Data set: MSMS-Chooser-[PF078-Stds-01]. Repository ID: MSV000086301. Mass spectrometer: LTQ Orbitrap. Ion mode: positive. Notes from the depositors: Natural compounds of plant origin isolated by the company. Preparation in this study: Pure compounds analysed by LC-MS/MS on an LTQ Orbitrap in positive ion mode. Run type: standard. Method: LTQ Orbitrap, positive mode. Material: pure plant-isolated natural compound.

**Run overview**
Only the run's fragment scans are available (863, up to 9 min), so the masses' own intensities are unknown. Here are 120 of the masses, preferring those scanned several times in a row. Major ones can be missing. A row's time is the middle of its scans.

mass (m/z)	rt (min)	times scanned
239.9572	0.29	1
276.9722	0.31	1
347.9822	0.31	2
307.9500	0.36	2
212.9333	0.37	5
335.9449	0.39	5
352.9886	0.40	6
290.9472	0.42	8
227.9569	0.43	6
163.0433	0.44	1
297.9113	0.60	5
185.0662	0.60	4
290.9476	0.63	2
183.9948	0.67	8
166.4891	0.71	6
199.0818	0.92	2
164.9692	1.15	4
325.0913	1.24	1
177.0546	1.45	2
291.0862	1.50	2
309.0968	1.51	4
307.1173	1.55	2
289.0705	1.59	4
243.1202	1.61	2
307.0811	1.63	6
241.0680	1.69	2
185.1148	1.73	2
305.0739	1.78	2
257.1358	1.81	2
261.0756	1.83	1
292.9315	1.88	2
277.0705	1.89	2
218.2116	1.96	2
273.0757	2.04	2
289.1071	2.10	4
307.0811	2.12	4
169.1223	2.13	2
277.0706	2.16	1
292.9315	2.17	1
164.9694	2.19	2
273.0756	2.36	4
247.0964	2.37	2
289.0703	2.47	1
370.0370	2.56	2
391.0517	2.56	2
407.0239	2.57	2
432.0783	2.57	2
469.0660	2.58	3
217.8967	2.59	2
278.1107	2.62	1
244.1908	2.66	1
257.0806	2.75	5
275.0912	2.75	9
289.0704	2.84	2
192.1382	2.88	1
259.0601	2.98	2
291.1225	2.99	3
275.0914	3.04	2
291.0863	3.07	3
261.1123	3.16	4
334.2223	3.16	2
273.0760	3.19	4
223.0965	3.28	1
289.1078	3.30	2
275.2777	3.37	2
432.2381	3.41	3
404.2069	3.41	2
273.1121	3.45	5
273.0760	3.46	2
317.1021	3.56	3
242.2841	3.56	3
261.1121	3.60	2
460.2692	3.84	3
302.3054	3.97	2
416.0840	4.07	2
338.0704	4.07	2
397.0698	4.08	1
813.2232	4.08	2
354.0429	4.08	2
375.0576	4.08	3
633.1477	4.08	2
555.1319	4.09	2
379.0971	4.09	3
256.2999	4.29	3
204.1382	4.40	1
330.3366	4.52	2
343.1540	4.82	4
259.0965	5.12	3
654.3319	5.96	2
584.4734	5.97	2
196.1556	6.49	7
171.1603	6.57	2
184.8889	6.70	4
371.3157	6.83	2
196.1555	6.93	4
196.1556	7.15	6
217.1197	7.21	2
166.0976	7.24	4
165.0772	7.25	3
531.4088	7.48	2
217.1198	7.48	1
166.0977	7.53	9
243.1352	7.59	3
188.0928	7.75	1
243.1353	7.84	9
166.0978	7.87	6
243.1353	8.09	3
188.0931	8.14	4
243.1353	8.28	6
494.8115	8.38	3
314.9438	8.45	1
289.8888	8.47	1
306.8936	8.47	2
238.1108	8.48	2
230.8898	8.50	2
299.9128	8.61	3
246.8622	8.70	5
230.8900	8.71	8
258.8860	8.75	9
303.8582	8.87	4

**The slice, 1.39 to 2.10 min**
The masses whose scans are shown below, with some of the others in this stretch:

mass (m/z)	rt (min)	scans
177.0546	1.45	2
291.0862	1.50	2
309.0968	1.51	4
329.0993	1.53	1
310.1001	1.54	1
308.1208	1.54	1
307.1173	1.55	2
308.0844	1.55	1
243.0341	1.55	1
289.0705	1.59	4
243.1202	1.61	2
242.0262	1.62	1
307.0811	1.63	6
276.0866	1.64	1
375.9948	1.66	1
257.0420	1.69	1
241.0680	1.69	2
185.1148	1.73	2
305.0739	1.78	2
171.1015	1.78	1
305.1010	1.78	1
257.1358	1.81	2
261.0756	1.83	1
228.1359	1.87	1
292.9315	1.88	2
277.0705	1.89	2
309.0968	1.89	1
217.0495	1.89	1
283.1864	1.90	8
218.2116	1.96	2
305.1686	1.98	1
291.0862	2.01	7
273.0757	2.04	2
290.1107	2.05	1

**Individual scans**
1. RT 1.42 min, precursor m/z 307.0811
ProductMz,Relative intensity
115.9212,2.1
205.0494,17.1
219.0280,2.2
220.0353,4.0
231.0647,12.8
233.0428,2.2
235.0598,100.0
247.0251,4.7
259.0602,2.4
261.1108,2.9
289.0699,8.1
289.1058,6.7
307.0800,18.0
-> Best ion formula, uncertain: C15H15O7+. Estimated probability 0.64.
Fragment ions:
205.0494: C11H9O4+ (loss of C4H6O3)
231.0647: C13H11O4+ (loss of C2H4O3)
235.0598: C12H11O5+ (loss of C3H4O2)
247.0251: C12H7O6+ (loss of C3H8O)
289.0699: C15H13O6+ (loss of H2O)
307.0800: C15H15O7+ precursor

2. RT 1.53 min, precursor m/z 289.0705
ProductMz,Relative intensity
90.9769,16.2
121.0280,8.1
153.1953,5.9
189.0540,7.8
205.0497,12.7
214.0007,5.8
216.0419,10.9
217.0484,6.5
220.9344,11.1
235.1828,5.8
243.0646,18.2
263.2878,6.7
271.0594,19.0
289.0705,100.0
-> Composition C15H13O6+; not identified further. Estimated probability 0.99.
Fragment ions:
121.0280: C7H5O2+ (loss of C8H8O4)
189.0540: C11H9O3+ (loss of C4H4O3)
205.0497: C11H9O4+ (loss of C4H4O2)
216.0419: C12H8O4+•
217.0484: C12H9O4+ (loss of C3H4O2)
243.0646: C14H11O4+ (loss of CH2O2)
271.0594: C15H11O5+ (loss of H2O)
289.0705: C15H13O6+ precursor

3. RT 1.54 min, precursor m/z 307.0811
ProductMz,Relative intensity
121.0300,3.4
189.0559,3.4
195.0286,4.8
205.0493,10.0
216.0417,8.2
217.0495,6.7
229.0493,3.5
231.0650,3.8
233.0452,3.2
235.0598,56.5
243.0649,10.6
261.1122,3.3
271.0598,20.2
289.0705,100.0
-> C15H15O7+; most likely C15H14O7 as [M+H]+. No structure assigned. Estimated probability 0.90.
Fragment ions:
195.0286: C9H7O5+ (loss of C6H8O2)
205.0493: C11H9O4+ (loss of C4H6O3)
217.0495: C12H9O4+ (loss of C3H6O3)
235.0598: C12H11O5+ (loss of C3H4O2)
243.0649: C14H11O4+ (loss of CH2O2 + H2O)
271.0598: C15H11O5+ (loss of 2 H2O)
289.0705: C15H13O6+ (loss of H2O)

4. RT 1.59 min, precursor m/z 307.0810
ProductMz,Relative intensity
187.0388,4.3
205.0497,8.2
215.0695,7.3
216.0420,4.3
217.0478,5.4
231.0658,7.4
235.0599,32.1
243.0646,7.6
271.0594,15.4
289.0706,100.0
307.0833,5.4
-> C15H15O7+; most likely C15H14O7 as [M+H]+. No structure assigned. Estimated probability 0.92.
Fragment ions:
187.0388: C11H7O3+ (loss of C4H8O4)
205.0497: C11H9O4+ (loss of C4H6O3)
215.0695: C13H11O3+ (loss of C2H4O4)
231.0658: C13H11O4+ (loss of C2H4O3)
235.0599: C12H11O5+ (loss of C3H4O2)
243.0646: C14H11O4+ (loss of CH2O2 + H2O)
271.0594: C15H11O5+ (loss of 2 H2O)
289.0706: C15H13O6+ (loss of H2O)
307.0833: C15H15O7+ precursor

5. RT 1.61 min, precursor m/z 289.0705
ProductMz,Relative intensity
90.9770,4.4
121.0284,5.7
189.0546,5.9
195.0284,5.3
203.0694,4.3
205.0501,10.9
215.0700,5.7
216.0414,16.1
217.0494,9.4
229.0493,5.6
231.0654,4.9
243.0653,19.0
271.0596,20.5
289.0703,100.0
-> Composition C15H13O6+; not identified further. Estimated probability 1.00.
Fragment ions:
121.0284: C7H5O2+ (loss of C8H8O4)
189.0546: C11H9O3+ (loss of C4H4O3)
195.0284: C9H7O5+ (loss of C6H6O)
203.0694: C12H11O3+ (loss of C3H2O3)
205.0501: C11H9O4+ (loss of C4H4O2)
215.0700: C13H11O3+ (loss of C2H2O3)
216.0414: C12H8O4+•
217.0494: C12H9O4+ (loss of C3H4O2)
229.0493: C13H9O4+ (loss of C2H4O2)
231.0654: C13H11O4+ (loss of C2H2O2)
243.0653: C14H11O4+ (loss of CH2O2)
271.0596: C15H11O5+ (loss of H2O)
289.0703: C15H13O6+ precursor

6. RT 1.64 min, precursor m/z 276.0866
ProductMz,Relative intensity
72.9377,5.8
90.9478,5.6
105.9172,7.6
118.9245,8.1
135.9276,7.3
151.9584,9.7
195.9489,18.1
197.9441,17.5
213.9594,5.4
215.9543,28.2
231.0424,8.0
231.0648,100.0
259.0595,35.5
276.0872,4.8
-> Best ion formula, uncertain: C14H14NO5+. Estimated probability 0.81.
Fragment ions:
231.0648: C13H11O4+ (loss of CH3NO)
259.0595: C14H11O5+ (loss of NH3)
276.0872: C14H14NO5+ precursor

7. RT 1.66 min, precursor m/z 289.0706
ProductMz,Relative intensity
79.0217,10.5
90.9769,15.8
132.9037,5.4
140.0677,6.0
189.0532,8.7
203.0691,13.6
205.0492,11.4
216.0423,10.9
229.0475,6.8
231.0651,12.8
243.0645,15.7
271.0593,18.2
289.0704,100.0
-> Composition C15H13O6+; not identified further. Estimated probability 0.99.
Fragment ions:
203.0691: C12H11O3+ (loss of C3H2O3)
205.0492: C11H9O4+ (loss of C4H4O2)
216.0423: C12H8O4+•
231.0651: C13H11O4+ (loss of C2H2O2)
243.0645: C14H11O4+ (loss of CH2O2)
271.0593: C15H11O5+ (loss of H2O)
289.0704: C15H13O6+ precursor

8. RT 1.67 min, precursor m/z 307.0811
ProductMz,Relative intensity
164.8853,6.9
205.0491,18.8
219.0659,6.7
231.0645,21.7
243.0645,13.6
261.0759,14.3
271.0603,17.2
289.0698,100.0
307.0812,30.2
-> C15H15O7+; most likely C15H14O7 as [M+H]+. No structure assigned. Estimated probability 0.92.
Fragment ions:
205.0491: C11H9O4+ (loss of C4H6O3)
219.0659: C12H11O4+ (loss of C3H4O3)
231.0645: C13H11O4+ (loss of C2H4O3)
243.0645: C14H11O4+ (loss of CH2O2 + H2O)
261.0759: C14H13O5+ (loss of CH2O2)
271.0603: C15H11O5+ (loss of 2 H2O)
289.0698: C15H13O6+ (loss of H2O)
307.0812: C15H15O7+ precursor

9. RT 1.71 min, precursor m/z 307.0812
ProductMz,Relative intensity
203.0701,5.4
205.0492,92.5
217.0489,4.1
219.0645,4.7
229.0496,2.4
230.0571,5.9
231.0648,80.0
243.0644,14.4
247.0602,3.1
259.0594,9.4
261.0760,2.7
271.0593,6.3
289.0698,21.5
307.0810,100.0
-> C15H15O7+; most likely C15H14O7 as [M+H]+. No structure assigned. Estimated probability 0.95.
Possible structures for C15H14O7 [M+H]+ (probability):
Cc1cc(=O)c2c(O)c3c(cc2o1)OCC1(O)COC3C1O: 12%
Cc1cc(=O)c2c(O)c3c(cc2o1)OCC(O)(CO)C1OC31 (in silico): 8%
something else: 80%
Fragment ions:
203.0701: C12H11O3+ (loss of C3H4O4)
205.0492: C11H9O4+ (loss of C4H6O3)
217.0489: C12H9O4+ (loss of C3H6O3)
219.0645: C12H11O4+ (loss of C3H4O3)
231.0648: C13H11O4+ (loss of C2H4O3)
243.0644: C14H11O4+ (loss of CH2O2 + H2O)
259.0594: C14H11O5+ (loss of CH4O2)
271.0593: C15H11O5+ (loss of 2 H2O)
289.0698: C15H13O6+ (loss of H2O)
307.0810: C15H15O7+ precursor

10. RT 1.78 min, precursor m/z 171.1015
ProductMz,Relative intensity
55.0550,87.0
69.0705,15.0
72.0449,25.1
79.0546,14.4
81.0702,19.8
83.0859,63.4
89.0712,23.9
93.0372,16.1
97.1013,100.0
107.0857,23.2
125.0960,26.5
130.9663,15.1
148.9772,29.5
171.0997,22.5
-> Composition C9H15O3+; not identified further. Estimated probability 1.00. Likely class: Lactones.
Fragment ions:
55.0550: C4H7+ (loss of C5H8O3)
69.0705: C5H9+ (loss of C4H6O3)
79.0546: C6H7+ (loss of C3H8O3)
81.0702: C6H9+ (loss of C3H6O3)
83.0859: C6H11+ (loss of C3H4O3)
97.1013: C7H13+ (loss of C2H2O3)
107.0857: C8H11+ (loss of CH2O2 + H2O)
125.0960: C8H13O+ (loss of CH2O2)
171.0997: C9H15O3+ precursor

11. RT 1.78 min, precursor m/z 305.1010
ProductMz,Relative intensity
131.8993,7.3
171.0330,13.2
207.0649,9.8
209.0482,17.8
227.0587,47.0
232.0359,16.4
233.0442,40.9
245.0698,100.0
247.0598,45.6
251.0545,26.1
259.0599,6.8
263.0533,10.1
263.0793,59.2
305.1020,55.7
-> Precursor loses C3H6 to 263.0533. Formula: undetermined. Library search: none.

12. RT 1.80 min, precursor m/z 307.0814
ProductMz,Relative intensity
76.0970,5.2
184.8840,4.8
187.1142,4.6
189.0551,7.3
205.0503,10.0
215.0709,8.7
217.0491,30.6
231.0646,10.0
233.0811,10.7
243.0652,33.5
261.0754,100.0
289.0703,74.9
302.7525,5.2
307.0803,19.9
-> C15H15O7+; most likely C15H14O7 as [M+H]+. No structure assigned. Estimated probability 0.96.
Fragment ions:
189.0551: C11H9O3+ (loss of C4H6O4)
205.0503: C11H9O4+ (loss of C4H6O3)
215.0709: C13H11O3+ (loss of C2H4O4)
217.0491: C12H9O4+ (loss of C3H6O3)
231.0646: C13H11O4+ (loss of C2H4O3)
233.0811: C13H13O4+ (loss of C2H2O3)
243.0652: C14H11O4+ (loss of CH2O2 + H2O)
261.0754: C14H13O5+ (loss of CH2O2)
289.0703: C15H13O6+ (loss of H2O)
307.0803: C15H15O7+ precursor

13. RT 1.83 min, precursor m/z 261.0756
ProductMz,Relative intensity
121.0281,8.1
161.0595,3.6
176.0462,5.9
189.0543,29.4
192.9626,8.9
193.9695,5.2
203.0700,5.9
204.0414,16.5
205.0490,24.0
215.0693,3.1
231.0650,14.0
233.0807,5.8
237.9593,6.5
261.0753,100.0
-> Composition C14H13O5+; not identified further. Estimated probability 0.98.
Fragment ions:
121.0281: C7H5O2+ (loss of C7H8O3)
161.0595: C10H9O2+ (loss of C4H4O3)
176.0462: C10H8O3+•
189.0543: C11H9O3+ (loss of C3H4O2)
203.0700: C12H11O3+ (loss of C2H2O2)
204.0414: C11H8O4+•
205.0490: C11H9O4+ (loss of C3H4O)
215.0693: C13H11O3+ (loss of CH2O2)
231.0650: C13H11O4+ (loss of CH2O)
233.0807: C13H13O4+ (loss of CO)
261.0753: C14H13O5+ precursor

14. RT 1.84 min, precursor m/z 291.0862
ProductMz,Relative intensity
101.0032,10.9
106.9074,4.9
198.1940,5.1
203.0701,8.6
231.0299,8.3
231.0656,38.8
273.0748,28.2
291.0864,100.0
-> C15H15O6+; most likely C15H14O6 as [M+H]+. No structure assigned. Estimated probability 0.94.
Possible structures for C15H14O6 [M+H]+ (probability):
Plumericin, CC=C1C(=O)OC23C=CC4C(C(=O)OC)=COC(OC12)C43: 37%
something else: 63%
Fragment ions:
203.0701: C12H11O3+ (loss of C3H4O3)
231.0299: C12H7O5+ (loss of C3H8O)
231.0656: C13H11O4+ (loss of C2H4O2)
273.0748: C15H13O5+ (loss of H2O)
291.0864: C15H15O6+ precursor

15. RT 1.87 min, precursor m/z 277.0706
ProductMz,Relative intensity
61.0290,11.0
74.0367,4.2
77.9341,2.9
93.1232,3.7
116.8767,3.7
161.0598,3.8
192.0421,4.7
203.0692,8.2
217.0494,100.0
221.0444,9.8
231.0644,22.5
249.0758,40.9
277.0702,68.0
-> C14H13O6+; most likely C14H12O6 as [M+H]+. No structure assigned. Estimated probability 0.74.
Fragment ions:
61.0290: C2H5O2+
203.0692: C12H11O3+ (loss of C2H2O3)
217.0494: C12H9O4+ (loss of C2H4O2)
221.0444: C11H9O5+ (loss of C3H4O)
231.0644: C13H11O4+ (loss of CH2O2)
249.0758: C13H13O5+ (loss of CO)
277.0702: C14H13O6+ precursor

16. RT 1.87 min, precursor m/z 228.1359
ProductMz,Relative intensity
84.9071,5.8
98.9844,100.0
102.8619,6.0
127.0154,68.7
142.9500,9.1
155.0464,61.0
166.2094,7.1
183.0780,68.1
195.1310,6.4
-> C8H23NO4P+; most likely C8H19O4P as [M+NH4]+. No structure assigned. Estimated probability 0.96. Likely class: Organic phosphoric acids and derivatives.
Possible structures for C8H19O4P [M+NH4]+ (probability):
butyl diethyl phosphate, CCCCOP(=O)(OCC)OCC: 40%
diethyl 2-methylpropyl phosphate, CCOP(=O)(OCC)OCC(C)C: 3%
something else: 57%
Fragment ions:
98.9844: H4O4P+ (loss of C8H19N)
127.0154: C2H8O4P+ (loss of C6H15N)
155.0464: C4H12O4P+ (loss of C4H11N)
183.0780: C6H16O4P+ (loss of C2H7N)

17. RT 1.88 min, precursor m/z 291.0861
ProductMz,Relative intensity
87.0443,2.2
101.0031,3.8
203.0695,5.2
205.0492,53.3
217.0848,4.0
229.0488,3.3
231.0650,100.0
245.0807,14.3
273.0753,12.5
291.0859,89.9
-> Composition C15H15O6+; not identified further. Estimated probability 1.00.
Fragment ions:
203.0695: C12H11O3+ (loss of C3H4O3)
205.0492: C11H9O4+ (loss of C4H6O2)
231.0650: C13H11O4+ (loss of C2H4O2)
245.0807: C14H13O4+ (loss of CH2O2)
273.0753: C15H13O5+ (loss of H2O)
291.0859: C15H15O6+ precursor

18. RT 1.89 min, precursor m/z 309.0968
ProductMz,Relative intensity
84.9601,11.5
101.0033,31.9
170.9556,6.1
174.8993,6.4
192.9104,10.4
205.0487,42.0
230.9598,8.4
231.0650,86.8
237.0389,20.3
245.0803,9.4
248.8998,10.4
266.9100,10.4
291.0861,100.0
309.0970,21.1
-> C15H17O7+; most likely C15H16O7 as [M+H]+. No structure assigned. Estimated probability 0.91.
Fragment ions:
205.0487: C11H9O4+ (loss of C4H8O3)
231.0650: C13H11O4+ (loss of C2H6O3)
237.0389: C11H9O6+ (loss of C4H8O)
245.0803: C14H13O4+ (loss of CH2O2 + H2O)
291.0861: C15H15O6+ (loss of H2O)
309.0970: C15H17O7+ precursor

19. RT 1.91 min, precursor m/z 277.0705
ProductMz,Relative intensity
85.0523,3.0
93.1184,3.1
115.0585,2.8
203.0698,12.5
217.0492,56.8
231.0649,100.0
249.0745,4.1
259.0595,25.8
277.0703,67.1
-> Best ion formula, uncertain: C14H13O6+. Estimated probability 0.77.
Fragment ions:
203.0698: C12H11O3+ (loss of C2H2O3)
217.0492: C12H9O4+ (loss of C2H4O2)
231.0649: C13H11O4+ (loss of CH2O2)
249.0745: C13H13O5+ (loss of CO)
259.0595: C14H11O5+ (loss of H2O)
277.0703: C14H13O6+ precursor

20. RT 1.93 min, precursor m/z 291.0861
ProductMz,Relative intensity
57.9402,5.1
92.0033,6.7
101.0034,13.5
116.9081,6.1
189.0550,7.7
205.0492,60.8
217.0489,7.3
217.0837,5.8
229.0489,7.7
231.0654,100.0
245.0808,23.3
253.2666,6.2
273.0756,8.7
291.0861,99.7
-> C15H15O6+; most likely C15H14O6 as [M+H]+. No structure assigned. Estimated probability 0.94.
Fragment ions:
189.0550: C11H9O3+ (loss of C4H6O3)
205.0492: C11H9O4+ (loss of C4H6O2)
217.0489: C12H9O4+ (loss of C3H6O2)
229.0489: C13H9O4+ (loss of C2H6O2)
231.0654: C13H11O4+ (loss of C2H4O2)
245.0808: C14H13O4+ (loss of CH2O2)
273.0756: C15H13O5+ (loss of H2O)
291.0861: C15H15O6+ precursor

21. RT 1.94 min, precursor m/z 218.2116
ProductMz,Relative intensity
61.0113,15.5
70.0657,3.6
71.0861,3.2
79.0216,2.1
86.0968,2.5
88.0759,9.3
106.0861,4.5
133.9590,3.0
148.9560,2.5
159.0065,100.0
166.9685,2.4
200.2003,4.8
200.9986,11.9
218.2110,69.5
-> Composition C12H28NO2+; not identified further. Much of the strong signal is not assigned to this ion.

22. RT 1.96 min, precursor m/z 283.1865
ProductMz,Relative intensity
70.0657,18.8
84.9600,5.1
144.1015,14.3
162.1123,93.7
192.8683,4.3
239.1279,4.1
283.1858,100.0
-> [M+H]+ of C11H26N2O6, probably Bis-tris propane, OCC(CO)(CO)NCCCNC(CO)(CO)CO. Estimated probability 0.73. Likely class: Organonitrogen compounds.
Possible structures for C11H26N2O6 [M+H]+ (probability):
Bis-tris propane, OCC(CO)(CO)NCCCNC(CO)(CO)CO: 73%
something else: 27%
Fragment ions:
70.0657: C4H8N+
144.1015: C7H14NO2+
162.1123: C7H16NO3+ (*CCCNC(CO)(CO)CO)
283.1858: C11H27N2O6+ precursor

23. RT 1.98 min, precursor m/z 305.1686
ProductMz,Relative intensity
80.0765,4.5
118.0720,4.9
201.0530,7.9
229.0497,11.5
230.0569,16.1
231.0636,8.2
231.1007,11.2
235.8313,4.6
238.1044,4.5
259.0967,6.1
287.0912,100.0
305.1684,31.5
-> Composition C11H26N2NaO6+; not identified further. Another ion of the same compound would help confirm this. Much of the strong signal is not assigned to this ion.

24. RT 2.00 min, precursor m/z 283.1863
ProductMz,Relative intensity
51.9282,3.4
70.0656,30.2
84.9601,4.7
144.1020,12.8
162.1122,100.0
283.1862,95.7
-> [M+H]+ of C11H26N2O6, probably Bis-tris propane, OCC(CO)(CO)NCCCNC(CO)(CO)CO. Estimated probability 0.73. Likely class: Organonitrogen compounds.
Possible structures for C11H26N2O6 [M+H]+ (probability):
Bis-tris propane, OCC(CO)(CO)NCCCNC(CO)(CO)CO: 73%
something else: 27%
Fragment ions:
70.0656: C4H8N+
144.1020: C7H14NO2+
162.1122: C7H16NO3+ (*CCCNC(CO)(CO)CO)
283.1862: C11H27N2O6+ precursor

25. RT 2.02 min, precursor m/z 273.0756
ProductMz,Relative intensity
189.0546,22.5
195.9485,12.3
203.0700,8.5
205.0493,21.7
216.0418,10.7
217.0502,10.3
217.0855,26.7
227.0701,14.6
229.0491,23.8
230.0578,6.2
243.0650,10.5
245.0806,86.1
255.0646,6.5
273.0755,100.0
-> Appears at about the same time as scan 14, and together they fit one molecule, C15H14O6, as [M+H]+ there and [M+H-H2O]+ here. That would make the ion C15H13O5+.
Fragment ions:
189.0546: C11H9O3+ (loss of C4H4O2)
203.0700: C12H11O3+ (loss of C3H2O2)
205.0493: C11H9O4+ (loss of C4H4O)
216.0418: C12H8O4+•
217.0502: C12H9O4+ (loss of C3H4O)
217.0855: C13H13O3+ (loss of C2O2)
227.0701: C14H11O3+ (loss of CH2O2)
229.0491: C13H9O4+ (loss of C2H4O)
243.0650: C14H11O4+ (loss of CH2O)
245.0806: C14H13O4+ (loss of CO)
255.0646: C15H11O4+ (loss of H2O)
273.0755: C15H13O5+ precursor

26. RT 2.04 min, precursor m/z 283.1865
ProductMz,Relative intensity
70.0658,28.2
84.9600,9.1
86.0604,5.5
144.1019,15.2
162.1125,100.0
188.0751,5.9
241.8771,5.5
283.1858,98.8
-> [M+H]+ of C11H26N2O6, probably Bis-tris propane, OCC(CO)(CO)NCCCNC(CO)(CO)CO. Estimated probability 0.72. Likely class: Organonitrogen compounds.
Possible structures for C11H26N2O6 [M+H]+ (probability):
Bis-tris propane, OCC(CO)(CO)NCCCNC(CO)(CO)CO: 72%
something else: 28%
Fragment ions:
70.0658: C4H8N+
86.0604: C4H8NO+
144.1019: C7H14NO2+
162.1125: C7H16NO3+ (*CCCNC(CO)(CO)CO)
283.1858: C11H27N2O6+ precursor

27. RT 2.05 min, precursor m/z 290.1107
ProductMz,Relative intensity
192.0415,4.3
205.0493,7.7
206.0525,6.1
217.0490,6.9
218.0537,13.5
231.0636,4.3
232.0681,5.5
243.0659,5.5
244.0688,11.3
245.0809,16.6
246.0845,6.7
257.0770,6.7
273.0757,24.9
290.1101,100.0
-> C16H17O5+; most likely C16H16O5 as [M+H]+. No structure assigned. What was isolated is the M+1 isotope of that ion. Estimated probability 0.84.

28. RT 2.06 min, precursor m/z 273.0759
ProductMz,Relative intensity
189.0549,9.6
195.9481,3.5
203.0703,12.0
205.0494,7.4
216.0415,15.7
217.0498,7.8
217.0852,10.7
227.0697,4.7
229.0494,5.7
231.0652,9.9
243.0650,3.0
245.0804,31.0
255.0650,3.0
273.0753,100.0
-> This mass peaks at the same time as that of scan 14, and together they fit one molecule, C15H14O6, as [M+H]+ there and [M+H-H2O]+ here. The ion is then C15H13O5+.
Fragment ions:
189.0549: C11H9O3+ (loss of C4H4O2)
203.0703: C12H11O3+ (loss of C3H2O2)
205.0494: C11H9O4+ (loss of C4H4O)
216.0415: C12H8O4+•
217.0498: C12H9O4+ (loss of C3H4O)
217.0852: C13H13O3+ (loss of C2O2)
227.0697: C14H11O3+ (loss of CH2O2)
229.0494: C13H9O4+ (loss of C2H4O)
231.0652: C13H11O4+ (loss of C2H2O)
243.0650: C14H11O4+ (loss of CH2O)
245.0804: C14H13O4+ (loss of CO)
255.0650: C15H11O4+ (loss of H2O)
273.0753: C15H13O5+ precursor

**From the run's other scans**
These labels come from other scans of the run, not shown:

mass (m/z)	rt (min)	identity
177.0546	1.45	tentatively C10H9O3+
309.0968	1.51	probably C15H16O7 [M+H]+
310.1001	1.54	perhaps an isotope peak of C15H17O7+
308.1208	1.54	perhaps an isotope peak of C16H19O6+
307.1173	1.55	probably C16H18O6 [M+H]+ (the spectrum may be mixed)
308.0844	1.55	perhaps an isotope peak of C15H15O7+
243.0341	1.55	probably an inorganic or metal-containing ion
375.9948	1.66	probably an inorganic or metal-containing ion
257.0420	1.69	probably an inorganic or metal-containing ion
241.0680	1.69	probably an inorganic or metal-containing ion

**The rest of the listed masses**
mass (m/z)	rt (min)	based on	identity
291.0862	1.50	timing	probably [M+H-H2O]+ of the molecule that gives 309.0968 (C15H16O7)
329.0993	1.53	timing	probably [M+Na]+ of the molecule that gives 307.1173 (C16H18O6)
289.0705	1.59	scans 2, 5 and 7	C15H13O6+
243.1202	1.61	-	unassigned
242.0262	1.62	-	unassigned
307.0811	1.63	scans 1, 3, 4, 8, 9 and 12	probably C15H14O7 [M+H]+
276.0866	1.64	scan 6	tentatively C14H14NO5+
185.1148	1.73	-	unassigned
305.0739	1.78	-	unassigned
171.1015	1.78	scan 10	C9H15O3+
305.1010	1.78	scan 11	unassigned
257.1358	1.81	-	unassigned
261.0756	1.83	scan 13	C14H13O5+
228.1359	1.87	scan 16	probably C8H19O4P [M+NH4]+
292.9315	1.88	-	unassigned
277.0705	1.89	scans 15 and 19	probably C14H12O6 [M+H]+
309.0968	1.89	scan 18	probably C15H16O7 [M+H]+
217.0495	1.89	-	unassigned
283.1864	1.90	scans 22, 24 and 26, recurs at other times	likely Bis-tris propane, C11H26N2O6 [M+H]+, usually a lab contaminant (perhaps background, or a peak's tail)
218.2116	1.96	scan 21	probably C12H28NO2+ (the spectrum may be mixed)
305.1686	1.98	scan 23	probably C11H26N2NaO6+ (the spectrum may be mixed)
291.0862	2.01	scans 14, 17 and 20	probably C15H14O6 [M+H]+
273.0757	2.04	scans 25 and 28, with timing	probably [M+H-H2O]+ of the molecule that gives 291.0862 (C15H14O6)
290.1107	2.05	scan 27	perhaps an isotope peak of C16H17O5+

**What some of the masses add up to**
- At 1.51 min, 2 masses probably come from one molecule, C15H16O7: 309.0968 [M+H]+ and 291.0862 [M+H-H2O]+.
- At 1.55 min, 2 masses probably come from one molecule, C16H18O6: 307.1173 [M+H]+ and 329.0993 [M+Na]+.
- At 2.01 min, 2 masses probably come from one molecule, C15H14O6: 291.0862 [M+H]+ and 273.0757 [M+H-H2O]+.